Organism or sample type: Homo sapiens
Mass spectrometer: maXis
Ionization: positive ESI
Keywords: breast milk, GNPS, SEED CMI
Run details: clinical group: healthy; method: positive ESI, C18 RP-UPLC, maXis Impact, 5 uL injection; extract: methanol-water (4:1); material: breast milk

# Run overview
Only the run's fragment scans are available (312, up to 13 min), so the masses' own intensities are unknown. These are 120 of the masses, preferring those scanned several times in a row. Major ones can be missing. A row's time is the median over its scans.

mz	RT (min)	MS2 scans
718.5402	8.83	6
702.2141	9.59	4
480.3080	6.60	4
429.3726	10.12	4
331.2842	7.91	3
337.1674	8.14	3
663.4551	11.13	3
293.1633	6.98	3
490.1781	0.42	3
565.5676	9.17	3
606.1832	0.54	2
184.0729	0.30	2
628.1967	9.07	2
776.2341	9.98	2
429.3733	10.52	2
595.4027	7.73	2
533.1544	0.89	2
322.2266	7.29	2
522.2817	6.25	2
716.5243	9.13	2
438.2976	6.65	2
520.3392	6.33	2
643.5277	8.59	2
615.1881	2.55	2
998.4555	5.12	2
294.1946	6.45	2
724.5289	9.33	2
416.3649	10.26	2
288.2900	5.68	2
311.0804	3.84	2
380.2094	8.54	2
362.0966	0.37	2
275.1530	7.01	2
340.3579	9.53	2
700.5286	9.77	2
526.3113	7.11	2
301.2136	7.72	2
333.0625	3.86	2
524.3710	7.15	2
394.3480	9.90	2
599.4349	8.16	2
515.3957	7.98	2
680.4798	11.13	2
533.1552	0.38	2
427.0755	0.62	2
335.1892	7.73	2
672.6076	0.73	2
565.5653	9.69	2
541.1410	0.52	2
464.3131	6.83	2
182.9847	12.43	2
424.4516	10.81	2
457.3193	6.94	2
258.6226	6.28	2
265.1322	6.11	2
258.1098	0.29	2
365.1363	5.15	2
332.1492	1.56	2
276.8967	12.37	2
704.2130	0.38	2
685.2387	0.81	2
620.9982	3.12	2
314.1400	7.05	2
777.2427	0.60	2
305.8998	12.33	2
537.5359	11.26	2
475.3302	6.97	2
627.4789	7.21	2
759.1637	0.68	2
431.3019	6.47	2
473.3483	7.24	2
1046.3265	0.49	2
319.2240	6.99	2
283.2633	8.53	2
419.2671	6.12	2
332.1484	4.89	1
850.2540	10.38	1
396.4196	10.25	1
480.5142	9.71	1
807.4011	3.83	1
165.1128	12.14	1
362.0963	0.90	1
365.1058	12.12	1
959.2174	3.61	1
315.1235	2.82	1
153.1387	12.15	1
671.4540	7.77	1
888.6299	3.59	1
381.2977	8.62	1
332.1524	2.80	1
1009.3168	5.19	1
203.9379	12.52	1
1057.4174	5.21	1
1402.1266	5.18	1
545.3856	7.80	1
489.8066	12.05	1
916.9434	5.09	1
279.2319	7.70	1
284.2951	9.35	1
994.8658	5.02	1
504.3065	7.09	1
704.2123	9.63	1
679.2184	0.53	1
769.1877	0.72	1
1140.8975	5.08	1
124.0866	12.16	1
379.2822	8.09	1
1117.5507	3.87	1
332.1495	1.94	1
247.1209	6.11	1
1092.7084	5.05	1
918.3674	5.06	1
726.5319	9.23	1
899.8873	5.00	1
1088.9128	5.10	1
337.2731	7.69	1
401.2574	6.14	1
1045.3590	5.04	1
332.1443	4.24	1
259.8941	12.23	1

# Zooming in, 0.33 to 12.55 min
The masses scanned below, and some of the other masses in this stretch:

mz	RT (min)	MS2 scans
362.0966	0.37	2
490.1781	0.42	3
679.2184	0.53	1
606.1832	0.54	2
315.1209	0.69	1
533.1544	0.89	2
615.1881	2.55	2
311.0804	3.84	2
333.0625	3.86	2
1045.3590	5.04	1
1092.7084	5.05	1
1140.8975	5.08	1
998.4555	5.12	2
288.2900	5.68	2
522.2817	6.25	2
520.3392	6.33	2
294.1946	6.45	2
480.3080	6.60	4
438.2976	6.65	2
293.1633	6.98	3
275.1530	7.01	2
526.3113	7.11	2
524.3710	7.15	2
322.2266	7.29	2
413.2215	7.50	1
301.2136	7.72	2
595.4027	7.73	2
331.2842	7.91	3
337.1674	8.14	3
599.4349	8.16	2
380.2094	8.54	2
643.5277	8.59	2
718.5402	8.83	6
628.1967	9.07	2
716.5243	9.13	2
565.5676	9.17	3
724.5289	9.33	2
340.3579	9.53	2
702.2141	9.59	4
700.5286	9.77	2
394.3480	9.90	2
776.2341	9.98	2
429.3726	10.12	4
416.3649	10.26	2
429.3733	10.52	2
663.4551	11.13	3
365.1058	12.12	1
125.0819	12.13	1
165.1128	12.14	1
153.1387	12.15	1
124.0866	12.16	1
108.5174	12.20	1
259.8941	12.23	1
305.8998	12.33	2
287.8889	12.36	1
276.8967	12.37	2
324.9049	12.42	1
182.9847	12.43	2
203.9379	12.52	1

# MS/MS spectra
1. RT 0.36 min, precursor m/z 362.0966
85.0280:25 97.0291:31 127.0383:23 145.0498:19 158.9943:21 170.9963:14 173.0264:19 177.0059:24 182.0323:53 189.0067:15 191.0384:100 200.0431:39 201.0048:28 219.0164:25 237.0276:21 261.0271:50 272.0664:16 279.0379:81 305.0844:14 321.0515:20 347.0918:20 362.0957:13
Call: Mass differences fit C6H10O5 to 200.0431, C6H12O6 to 182.0323. Fragments with one fitting formula: 97.0291 C5H5O2+, 85.0280 C4H5O2+. Formula: undetermined. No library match.

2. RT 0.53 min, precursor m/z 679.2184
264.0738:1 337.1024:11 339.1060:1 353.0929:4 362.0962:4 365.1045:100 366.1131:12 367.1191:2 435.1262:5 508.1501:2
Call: Tentative formulas, best first: C27H39N2O18+ 0.54. Under C27H39N2O18+: peaks explained: 366.1131 C24H16NO3+, 365.1045 C9H21N2O13+. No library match.

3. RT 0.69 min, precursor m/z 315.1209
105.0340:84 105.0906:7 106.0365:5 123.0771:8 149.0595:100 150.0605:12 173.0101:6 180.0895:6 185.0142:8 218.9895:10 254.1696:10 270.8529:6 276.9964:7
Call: Tentatively Diethylene glycol dibenzoate, O=C(OCCOCCOC(=O)c1ccccc1)c1ccccc1 (C18H18O5, [M+H]+). Class: Benzene and substituted derivatives. A better scan would help confirm this.
Annotated peaks: 149.0595 C9H9O2+; 105.0340 C7H5O+
Structure candidates for C18H18O5 [M+H]+, most likely first: Diethylene glycol dibenzoate, O=C(OCCOCCOC(=O)c1ccccc1)c1ccccc1 0.66; something else 0.34

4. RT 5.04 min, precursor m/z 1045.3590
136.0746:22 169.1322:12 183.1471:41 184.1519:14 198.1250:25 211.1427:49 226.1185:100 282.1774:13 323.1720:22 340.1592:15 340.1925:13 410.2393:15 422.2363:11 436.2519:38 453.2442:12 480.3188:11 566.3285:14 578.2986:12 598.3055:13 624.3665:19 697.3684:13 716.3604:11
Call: Formula: undetermined. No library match.

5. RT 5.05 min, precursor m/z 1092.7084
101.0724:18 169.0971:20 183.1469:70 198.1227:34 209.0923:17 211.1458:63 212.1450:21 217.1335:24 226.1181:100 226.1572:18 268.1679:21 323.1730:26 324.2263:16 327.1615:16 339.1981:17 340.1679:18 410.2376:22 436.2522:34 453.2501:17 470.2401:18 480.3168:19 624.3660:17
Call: Fragments with one fitting formula: 169.0971 C8H13N2O2+. Formula: undetermined. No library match.

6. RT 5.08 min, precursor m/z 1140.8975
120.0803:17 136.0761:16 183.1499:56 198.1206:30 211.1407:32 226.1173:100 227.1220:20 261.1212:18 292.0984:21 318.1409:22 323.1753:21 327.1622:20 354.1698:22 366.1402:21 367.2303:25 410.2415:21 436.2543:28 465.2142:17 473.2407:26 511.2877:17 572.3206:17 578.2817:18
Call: Fragments with one fitting formula: 136.0761 C8H10NO+, 120.0803 C8H10N+. Possible markers: 136.0761 (tyrosine immonium), 120.0803 (phenylalanine immonium). Formula: undetermined. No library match.

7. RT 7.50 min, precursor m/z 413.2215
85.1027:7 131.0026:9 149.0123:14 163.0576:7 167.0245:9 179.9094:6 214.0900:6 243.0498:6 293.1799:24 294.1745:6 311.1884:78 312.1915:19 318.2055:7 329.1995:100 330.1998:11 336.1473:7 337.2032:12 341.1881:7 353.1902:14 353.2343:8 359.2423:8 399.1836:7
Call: Tentative formulas, best first: C19H33N4O4S+ 0.10. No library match.

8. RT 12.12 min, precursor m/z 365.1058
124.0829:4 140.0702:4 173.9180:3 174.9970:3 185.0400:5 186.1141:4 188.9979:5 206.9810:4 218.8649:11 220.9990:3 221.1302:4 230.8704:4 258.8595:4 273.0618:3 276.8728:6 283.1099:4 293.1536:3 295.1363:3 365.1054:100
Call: Ion formula probably C12H22NaO11+. A better scan would help confirm this.

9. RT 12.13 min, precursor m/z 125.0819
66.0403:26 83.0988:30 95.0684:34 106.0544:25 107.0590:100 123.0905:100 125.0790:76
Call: Ion formula probably C5H9N4+. May be an in-source fragment.

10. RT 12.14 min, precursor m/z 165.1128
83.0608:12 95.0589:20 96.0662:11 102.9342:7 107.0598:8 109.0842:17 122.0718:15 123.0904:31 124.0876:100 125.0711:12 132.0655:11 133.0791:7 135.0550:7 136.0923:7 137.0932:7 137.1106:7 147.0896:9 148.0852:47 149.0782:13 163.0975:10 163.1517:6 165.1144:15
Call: Ion formula probably C8H13N4+. A better scan would help confirm this.

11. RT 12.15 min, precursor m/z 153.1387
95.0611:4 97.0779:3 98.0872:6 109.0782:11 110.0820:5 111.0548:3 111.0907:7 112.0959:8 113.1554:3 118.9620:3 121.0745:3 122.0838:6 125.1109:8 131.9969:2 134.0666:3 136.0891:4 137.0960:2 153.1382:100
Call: Ion formula probably C9H17N2+.

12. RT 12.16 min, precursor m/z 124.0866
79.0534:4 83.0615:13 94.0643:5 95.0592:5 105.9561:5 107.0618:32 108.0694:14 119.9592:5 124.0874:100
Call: Composition C6H10N3+; not identified further. A better scan would help confirm this.

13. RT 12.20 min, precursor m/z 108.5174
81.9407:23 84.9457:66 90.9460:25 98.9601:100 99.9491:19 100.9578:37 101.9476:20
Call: Likely inorganic or metal-containing ion.

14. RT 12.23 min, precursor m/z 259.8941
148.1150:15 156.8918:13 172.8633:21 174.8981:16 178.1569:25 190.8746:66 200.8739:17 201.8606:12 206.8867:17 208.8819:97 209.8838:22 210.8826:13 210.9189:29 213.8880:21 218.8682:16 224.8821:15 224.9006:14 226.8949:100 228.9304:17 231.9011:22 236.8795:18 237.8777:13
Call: Likely inorganic or metal-containing ion.

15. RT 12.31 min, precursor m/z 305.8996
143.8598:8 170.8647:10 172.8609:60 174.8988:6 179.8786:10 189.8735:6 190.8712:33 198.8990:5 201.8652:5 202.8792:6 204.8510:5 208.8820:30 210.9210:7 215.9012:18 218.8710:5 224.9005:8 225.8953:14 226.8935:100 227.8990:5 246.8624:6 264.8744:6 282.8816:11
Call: Likely inorganic or metal-containing ion.

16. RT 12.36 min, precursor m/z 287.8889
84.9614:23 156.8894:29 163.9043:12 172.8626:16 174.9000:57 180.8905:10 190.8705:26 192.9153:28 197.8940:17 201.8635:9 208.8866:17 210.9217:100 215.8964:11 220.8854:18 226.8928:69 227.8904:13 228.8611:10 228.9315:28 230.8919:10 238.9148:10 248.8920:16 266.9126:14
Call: Likely inorganic or metal-containing ion.

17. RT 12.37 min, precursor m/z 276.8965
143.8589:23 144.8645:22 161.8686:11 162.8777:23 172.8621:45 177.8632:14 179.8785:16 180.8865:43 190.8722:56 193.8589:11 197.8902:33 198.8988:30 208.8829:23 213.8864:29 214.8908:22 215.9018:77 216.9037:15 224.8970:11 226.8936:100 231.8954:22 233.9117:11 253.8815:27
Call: Likely inorganic or metal-containing ion.

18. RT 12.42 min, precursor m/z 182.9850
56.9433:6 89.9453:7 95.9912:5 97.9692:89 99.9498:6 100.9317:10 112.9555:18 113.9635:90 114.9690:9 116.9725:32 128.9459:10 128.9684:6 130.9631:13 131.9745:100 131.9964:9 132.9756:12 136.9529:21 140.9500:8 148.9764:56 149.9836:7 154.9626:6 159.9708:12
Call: Likely inorganic or metal-containing ion.

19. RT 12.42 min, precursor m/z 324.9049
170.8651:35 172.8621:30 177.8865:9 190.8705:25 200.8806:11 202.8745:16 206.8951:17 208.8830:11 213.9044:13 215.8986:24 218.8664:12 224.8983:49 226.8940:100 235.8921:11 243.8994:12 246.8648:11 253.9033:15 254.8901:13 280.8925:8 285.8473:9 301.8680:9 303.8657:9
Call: Likely inorganic or metal-containing ion.

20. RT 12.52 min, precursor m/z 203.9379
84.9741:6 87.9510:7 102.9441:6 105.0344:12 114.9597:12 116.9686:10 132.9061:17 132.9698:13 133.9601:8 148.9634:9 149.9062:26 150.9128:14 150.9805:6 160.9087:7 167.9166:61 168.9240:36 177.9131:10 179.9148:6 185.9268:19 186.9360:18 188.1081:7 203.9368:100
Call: Mass differences fit H2O to 185.9268, 2 H2O to 167.9166, 3 H2O to 149.9062. Formula: undetermined. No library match.

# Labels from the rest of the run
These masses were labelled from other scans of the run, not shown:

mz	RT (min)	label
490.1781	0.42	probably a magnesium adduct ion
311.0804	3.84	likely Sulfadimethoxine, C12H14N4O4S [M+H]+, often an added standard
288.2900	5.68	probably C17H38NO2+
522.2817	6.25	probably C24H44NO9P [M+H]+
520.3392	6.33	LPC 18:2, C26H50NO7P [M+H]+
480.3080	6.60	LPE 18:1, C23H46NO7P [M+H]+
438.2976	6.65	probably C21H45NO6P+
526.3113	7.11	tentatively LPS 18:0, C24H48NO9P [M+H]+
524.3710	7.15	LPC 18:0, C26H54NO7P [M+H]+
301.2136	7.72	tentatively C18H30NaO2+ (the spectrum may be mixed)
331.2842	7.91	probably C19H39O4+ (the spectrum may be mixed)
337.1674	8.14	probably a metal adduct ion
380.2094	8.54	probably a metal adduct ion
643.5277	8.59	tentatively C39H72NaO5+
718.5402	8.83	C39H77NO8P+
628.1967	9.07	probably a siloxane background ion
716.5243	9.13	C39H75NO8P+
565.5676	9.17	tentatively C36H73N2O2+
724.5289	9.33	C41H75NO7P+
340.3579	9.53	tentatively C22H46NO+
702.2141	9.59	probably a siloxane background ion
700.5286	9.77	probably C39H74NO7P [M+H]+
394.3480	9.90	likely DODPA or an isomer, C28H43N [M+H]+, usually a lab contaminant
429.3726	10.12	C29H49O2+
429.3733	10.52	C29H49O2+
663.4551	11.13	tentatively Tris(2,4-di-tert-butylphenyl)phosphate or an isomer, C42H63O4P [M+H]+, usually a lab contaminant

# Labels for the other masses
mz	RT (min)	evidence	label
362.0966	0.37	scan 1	unknown
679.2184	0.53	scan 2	unknown
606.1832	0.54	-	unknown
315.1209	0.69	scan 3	tentatively Diethylene glycol dibenzoate, C18H18O5 [M+H]+, usually a lab contaminant
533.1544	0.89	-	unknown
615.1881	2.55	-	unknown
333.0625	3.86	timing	probably [M+Na]+ of the molecule that gives 311.0804 (likely Sulfadimethoxine), often an added standard
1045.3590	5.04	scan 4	unknown
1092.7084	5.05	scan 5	unknown
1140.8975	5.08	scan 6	unknown
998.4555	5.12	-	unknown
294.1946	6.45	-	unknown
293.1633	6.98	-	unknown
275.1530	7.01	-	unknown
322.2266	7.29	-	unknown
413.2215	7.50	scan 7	unknown
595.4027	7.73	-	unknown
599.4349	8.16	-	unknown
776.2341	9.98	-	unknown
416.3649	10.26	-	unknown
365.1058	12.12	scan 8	tentatively C12H22NaO11+
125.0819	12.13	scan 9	tentatively C5H9N4+
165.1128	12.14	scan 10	tentatively C8H13N4+
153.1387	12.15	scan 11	tentatively C9H17N2+
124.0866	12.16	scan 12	probably C6H10N3+
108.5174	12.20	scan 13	probably an inorganic or metal-containing ion
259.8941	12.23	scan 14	probably an inorganic or metal-containing ion
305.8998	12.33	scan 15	probably an inorganic or metal-containing ion
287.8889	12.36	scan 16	probably an inorganic or metal-containing ion
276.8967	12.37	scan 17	probably an inorganic or metal-containing ion
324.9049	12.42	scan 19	probably an inorganic or metal-containing ion
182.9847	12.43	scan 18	probably an inorganic or metal-containing ion
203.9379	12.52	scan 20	unknown

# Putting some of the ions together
- At 3.84 min, 2 masses probably come from one molecule, likely Sulfadimethoxine (C12H14N4O4S), often an added standard: 311.0804 [M+H]+ and 333.0625 [M+Na]+.